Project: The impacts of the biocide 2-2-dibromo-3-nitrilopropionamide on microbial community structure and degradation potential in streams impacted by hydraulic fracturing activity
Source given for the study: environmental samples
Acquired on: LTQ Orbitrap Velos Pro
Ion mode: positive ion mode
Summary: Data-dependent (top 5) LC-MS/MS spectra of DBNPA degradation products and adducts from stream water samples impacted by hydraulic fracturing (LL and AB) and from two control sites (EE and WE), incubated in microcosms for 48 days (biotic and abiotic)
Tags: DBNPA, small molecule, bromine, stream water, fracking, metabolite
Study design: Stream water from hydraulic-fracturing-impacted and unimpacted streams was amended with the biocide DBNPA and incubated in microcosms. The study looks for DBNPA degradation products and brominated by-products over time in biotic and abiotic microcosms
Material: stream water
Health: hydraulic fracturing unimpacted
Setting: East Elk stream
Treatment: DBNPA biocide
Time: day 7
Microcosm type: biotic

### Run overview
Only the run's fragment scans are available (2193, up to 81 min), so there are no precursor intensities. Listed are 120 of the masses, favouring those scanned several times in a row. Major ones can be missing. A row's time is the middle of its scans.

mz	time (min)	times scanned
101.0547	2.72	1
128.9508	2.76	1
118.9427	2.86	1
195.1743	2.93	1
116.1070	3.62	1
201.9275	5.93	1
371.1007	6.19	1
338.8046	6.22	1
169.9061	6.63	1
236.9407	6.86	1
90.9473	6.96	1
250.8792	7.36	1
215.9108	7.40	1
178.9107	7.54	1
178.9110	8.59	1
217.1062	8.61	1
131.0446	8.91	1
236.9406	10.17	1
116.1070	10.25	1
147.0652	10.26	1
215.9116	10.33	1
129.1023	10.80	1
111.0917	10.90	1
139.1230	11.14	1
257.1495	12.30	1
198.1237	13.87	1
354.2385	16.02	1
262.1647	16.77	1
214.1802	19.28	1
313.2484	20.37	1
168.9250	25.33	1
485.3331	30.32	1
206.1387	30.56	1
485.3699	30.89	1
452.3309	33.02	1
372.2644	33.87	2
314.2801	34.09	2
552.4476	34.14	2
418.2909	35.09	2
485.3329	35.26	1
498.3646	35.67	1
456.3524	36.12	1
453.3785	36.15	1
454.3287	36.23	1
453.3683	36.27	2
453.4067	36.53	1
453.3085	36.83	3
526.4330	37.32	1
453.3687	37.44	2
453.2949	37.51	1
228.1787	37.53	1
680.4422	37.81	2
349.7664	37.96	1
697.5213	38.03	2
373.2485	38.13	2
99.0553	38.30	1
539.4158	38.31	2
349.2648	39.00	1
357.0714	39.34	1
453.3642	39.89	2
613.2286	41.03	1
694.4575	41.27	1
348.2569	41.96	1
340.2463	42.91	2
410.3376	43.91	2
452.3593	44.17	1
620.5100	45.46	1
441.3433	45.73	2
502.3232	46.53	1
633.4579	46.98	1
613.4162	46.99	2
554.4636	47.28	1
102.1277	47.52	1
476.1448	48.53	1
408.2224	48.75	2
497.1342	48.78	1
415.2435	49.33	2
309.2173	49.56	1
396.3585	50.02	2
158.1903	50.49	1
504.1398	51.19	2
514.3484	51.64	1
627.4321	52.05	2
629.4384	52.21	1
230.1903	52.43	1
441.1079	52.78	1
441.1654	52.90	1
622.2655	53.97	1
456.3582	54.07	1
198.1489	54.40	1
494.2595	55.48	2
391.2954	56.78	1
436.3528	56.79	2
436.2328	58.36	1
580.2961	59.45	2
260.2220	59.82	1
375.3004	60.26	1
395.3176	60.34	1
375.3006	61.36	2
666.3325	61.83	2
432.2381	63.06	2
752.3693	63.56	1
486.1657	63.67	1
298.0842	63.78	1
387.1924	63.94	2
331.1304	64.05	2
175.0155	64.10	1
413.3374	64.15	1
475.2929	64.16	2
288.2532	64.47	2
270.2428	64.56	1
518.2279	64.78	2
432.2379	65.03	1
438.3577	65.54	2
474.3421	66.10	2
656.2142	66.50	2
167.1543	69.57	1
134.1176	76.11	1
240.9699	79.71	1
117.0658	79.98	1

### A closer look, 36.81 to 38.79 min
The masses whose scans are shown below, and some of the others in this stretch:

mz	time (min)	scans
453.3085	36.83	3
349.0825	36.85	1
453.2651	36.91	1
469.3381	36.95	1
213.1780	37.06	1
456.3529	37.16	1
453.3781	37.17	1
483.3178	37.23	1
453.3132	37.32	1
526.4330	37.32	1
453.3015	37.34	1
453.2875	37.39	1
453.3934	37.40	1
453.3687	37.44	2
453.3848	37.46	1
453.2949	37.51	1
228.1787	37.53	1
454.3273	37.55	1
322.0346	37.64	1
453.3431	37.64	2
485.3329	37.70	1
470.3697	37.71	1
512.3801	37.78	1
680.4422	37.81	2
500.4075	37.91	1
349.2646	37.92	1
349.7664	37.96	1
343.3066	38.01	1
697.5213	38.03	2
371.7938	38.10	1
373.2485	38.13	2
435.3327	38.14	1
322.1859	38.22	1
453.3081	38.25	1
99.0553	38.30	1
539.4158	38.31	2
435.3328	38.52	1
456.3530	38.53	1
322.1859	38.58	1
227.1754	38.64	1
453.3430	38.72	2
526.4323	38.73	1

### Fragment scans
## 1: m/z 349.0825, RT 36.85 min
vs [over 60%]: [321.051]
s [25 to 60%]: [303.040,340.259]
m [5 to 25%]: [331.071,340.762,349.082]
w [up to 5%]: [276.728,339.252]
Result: Losses from the precursor: H2O to 331.071, C2H4 to 321.051, C2H6O to 303.040.

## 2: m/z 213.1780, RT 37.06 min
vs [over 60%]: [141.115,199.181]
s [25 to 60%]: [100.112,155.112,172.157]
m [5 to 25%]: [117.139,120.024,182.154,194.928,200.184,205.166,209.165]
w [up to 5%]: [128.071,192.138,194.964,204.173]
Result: No annotation.

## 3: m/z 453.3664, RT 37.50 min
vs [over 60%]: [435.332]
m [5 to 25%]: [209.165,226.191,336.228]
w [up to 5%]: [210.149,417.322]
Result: Candidate ion formulas, none certain: C26H49N2O4+, score 0.12.

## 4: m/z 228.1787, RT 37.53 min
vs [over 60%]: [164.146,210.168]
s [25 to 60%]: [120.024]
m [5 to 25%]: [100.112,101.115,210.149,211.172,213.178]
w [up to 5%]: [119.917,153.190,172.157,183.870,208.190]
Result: Losses from the precursor: H2O to 210.168. Fragments with one fitting formula: 100.112 C6H14N+.

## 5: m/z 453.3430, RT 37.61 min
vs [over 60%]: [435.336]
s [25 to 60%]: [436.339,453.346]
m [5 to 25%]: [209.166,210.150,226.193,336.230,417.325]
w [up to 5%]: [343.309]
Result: Tentatively O=C1CCCCC(=O)NCCCCCCNC(=O)CCCCC(=O)NCCCCCCN1 (C24H44N4O4, [M+H]+).
Assigned peaks: 209.166 C12H21N2O+ | 210.150 C12H20NO2+ | 435.336 C24H43N4O3+ (H2O lost) | 453.346 C24H45N4O4+ (precursor)
Candidates for C24H44N4O4 [M+H]+, with the chance of each: O=C1CCCCC(=O)NCCCCCCNC(=O)CCCCC(=O)NCCCCCCN1, p=0.65 | O=C1CCCCCNC(=O)CCCCCNC(=O)CCCCCNC(=O)CCCCCN1, p=0.08 | other, p=0.27

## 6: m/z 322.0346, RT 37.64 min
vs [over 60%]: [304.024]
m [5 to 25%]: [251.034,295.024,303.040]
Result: Losses from the precursor: H2O to 304.024, HCN to 295.024. Candidate ion formulas, none certain: C12H13NNaO6S+, score 0.21; C9H12N3O8S+, score 0.11.

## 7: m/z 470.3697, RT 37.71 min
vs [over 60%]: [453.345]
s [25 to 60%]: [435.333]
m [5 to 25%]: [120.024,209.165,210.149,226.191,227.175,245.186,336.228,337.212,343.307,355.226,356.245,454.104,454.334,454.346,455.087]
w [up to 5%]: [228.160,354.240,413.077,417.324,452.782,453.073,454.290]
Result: Best ion formula, uncertain: C24H48N5O4+. This ion alone may not settle the call.
Assigned peaks: 209.165 C12H21N2O+ | 210.149 C12H20NO2+ | 226.191 C12H24N3O+ | 227.175 C12H23N2O2+ | 228.160 C12H22NO3+ | 245.186 C12H25N2O3+ | 336.228 C20H32O4+• | 343.307 C18H39N4O2+ (C6H9NO2 lost) | 354.240 C18H32N3O4+ (C6H16N2 lost) | 435.333 C24H43N4O3+ (H2O + NH3 lost) | 453.345 C24H45N4O4+ (NH3 lost)

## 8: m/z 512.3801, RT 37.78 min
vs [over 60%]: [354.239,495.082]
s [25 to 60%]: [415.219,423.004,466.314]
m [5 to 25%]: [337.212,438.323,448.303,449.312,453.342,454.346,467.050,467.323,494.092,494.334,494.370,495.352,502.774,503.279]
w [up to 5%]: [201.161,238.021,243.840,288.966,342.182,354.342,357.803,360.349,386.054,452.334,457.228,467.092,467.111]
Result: Losses from the precursor: NH3 to 495.352, H2O to 494.370, C2H7N to 467.323.

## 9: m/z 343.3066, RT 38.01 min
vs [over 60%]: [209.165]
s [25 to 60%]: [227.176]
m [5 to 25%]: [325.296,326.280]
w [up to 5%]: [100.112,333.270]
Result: Composition C18H39N4O2+; not identified further. Much of the strong signal is not assigned to this ion.

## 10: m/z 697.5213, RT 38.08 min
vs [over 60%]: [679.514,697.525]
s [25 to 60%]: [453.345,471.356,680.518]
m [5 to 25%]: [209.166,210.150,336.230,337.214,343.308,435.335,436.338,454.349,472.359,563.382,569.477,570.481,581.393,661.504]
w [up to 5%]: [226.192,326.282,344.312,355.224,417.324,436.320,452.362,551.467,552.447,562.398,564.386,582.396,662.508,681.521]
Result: [M+H]+ of C36H68N6O7; a weak lead is NCCCCCCNC(=O)CCCCC(=O)NCCCCCCNC(=O)CCCCC(=O)NCCCCCCNC(=O)CCCCC(=O)O or something close to it.
Assigned peaks: 209.166 C12H21N2O+ | 210.150 C12H20NO2+ | 226.192 C12H24N3O+ | 435.335 C24H43N4O3+ | 452.362 C24H46N5O3+ | 453.345 C24H45N4O4+ | 471.356 C24H47N4O5+ | 581.393 C30H53N4O7+ (C6H16N2 lost) | 661.504 C36H65N6O5+ (2 H2O lost) | 679.514 C36H67N6O6+ (H2O lost) | 697.525 C36H69N6O7+ (precursor)
Candidates for C36H68N6O7 [M+H]+, with the chance of each: NCCCCCCNC(=O)CCCCC(=O)NCCCCCCNC(=O)CCCCC(=O)NCCCCCCNC(=O)CCCCC(=O)O, p=0.27 | other, p=0.73

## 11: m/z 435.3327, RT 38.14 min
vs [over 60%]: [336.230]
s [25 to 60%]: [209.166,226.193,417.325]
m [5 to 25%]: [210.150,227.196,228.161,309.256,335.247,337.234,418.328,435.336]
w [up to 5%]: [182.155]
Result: Best ion formula, uncertain: C24H43N4O3+. This ion alone may not settle the call.

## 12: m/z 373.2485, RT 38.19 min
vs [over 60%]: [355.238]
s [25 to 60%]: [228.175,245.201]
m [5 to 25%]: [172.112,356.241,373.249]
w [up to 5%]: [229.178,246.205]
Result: C22H33N2O3+; most likely C22H32N2O3 as [M+H]+. No structure assigned.
Assigned peaks: 172.112 C12H14N+ | 228.175 C16H22N+ (C6H11NO3 lost) | 245.201 C16H25N2+ (C6H8O3 lost) | 355.238 C22H31N2O2+ (H2O lost) | 373.249 C22H33N2O3+ (precursor)

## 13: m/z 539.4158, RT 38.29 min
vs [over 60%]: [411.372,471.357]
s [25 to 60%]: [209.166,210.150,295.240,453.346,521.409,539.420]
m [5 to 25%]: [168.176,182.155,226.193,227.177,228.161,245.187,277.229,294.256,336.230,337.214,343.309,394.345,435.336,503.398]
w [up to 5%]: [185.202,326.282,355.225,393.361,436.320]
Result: C29H55N4O5+; most likely C29H54N4O5 as [M+H]+. No structure assigned.
Assigned peaks: 168.176 C11H22N+ | 182.155 C11H20NO+ | 185.202 C11H25N2+ | 209.166 C12H21N2O+ | 210.150 C12H20NO2+ | 227.177 C12H23N2O2+ | 228.161 C12H22NO3+ | 245.187 C12H25N2O3+ | 277.229 C17H29N2O+ | 295.240 C17H31N2O2+ | 337.214 C18H29N2O4+ | 435.336 C24H43N4O3+ (C5H12O2 lost) | 503.398 C29H51N4O3+ (2 H2O lost) | 521.409 C29H53N4O4+ (H2O lost) | 539.420 C29H55N4O5+ (precursor)

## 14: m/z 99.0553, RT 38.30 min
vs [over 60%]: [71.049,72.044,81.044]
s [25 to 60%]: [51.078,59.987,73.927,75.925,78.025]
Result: C4H7N2O+; most likely C4H6N2O as [M+H]+. No structure assigned.

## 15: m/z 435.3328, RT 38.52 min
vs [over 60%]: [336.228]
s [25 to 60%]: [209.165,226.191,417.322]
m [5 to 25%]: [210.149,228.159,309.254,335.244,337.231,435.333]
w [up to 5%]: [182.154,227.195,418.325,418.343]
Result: Losses from the precursor: H2O to 417.322. Candidate ion formulas, none certain: C24H43N4O3+, score 0.88. If right, neutral C24H42N4O3, [M+H]+. Assuming C24H43N4O3+: assigned ions: 417.322 C24H41N4O2+, 336.228 C18H30N3O3+, 335.244 C18H31N4O2+, 309.254 C18H33N2O2+, 228.159 C12H22NO3+, 226.191 C12H24N3O+, 210.149 C12H20NO2+, 209.165 C12H21N2O+, 182.154 C11H20NO+.

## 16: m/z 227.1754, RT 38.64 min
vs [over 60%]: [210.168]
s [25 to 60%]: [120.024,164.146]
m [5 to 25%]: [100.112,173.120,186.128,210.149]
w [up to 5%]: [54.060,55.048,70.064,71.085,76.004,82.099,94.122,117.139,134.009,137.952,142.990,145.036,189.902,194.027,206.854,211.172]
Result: Best ion formula, uncertain: C12H23N2O2+. This scan alone may not settle the call. Much of the strong signal is not assigned to this ion.

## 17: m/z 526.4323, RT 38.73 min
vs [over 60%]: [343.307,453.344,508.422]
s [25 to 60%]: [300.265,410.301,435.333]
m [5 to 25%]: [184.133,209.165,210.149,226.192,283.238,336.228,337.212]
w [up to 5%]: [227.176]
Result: Losses from the precursor: H2O to 508.422.

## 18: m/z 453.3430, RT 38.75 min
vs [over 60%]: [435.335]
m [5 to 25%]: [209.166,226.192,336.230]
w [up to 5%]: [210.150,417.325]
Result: Tentatively O=C1CCCCC(=O)NCCCCCCNC(=O)CCCCC(=O)NCCCCCCN1 (C24H44N4O4, [M+H]+). Class: Lactams.
Assigned peaks: 209.166 C12H21N2O+ | 226.192 C12H24N3O+ | 435.335 C24H43N4O3+ (H2O lost)
Candidates for C24H44N4O4 [M+H]+, with the chance of each: O=C1CCCCC(=O)NCCCCCCNC(=O)CCCCC(=O)NCCCCCCN1, p=0.64 | O=C1CCCCCNC(=O)CCCCCNC(=O)CCCCCNC(=O)CCCCCN1, p=0.08 | other, p=0.28

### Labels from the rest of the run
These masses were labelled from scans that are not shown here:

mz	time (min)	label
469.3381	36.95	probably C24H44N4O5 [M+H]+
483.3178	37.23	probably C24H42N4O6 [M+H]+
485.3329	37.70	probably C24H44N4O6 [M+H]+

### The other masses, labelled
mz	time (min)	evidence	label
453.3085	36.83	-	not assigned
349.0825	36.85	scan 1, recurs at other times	not assigned (perhaps background, or a peak's tail)
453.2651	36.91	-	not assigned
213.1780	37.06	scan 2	not assigned
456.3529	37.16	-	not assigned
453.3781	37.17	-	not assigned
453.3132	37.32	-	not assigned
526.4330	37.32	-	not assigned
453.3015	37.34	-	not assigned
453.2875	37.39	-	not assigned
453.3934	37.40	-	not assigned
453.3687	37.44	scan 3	not assigned
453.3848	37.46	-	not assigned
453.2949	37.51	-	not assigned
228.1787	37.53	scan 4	not assigned
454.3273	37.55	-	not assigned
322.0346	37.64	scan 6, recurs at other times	not assigned (perhaps background, or a peak's tail)
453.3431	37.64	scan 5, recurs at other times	tentatively O=C1CCCCC(=O)NCCCCCCNC(=O)CCCCC(=O)NCCCCCCN1, C24H44N4O4 [M+H]+, usually a lab contaminant (perhaps background, or a peak's tail)
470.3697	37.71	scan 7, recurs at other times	tentatively C24H48N5O4+ (perhaps background, or a peak's tail)
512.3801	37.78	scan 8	not assigned
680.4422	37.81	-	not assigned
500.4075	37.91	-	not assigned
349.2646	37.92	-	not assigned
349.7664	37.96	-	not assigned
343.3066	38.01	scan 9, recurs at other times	probably C18H39N4O2+ (the spectrum may be mixed) (perhaps background, or a peak's tail)
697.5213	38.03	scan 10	tentatively NCCCCCCNC(=O)CCCCC(=O)NCCCCCCNC(=O)CCCCC(=O)NCCCCCCNC(=O)CCCCC(=O)O or an isomer, C36H68N6O7 [M+H]+, usually a lab contaminant
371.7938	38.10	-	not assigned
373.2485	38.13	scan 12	probably C22H32N2O3 [M+H]+
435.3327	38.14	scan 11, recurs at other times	tentatively C24H43N4O3+ (perhaps background, or a peak's tail)
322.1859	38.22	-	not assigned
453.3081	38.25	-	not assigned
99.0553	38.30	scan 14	probably C4H6N2O [M+H]+
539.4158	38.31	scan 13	probably C29H54N4O5 [M+H]+
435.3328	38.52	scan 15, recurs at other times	not assigned (perhaps background, or a peak's tail)
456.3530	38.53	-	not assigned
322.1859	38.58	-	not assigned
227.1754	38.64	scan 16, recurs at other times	tentatively C12H23N2O2+ (the spectrum may be mixed) (perhaps background, or a peak's tail)
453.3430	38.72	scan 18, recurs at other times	tentatively O=C1CCCCC(=O)NCCCCCCNC(=O)CCCCC(=O)NCCCCCCN1, C24H44N4O4 [M+H]+, usually a lab contaminant (perhaps background, or a peak's tail)
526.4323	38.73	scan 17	not assigned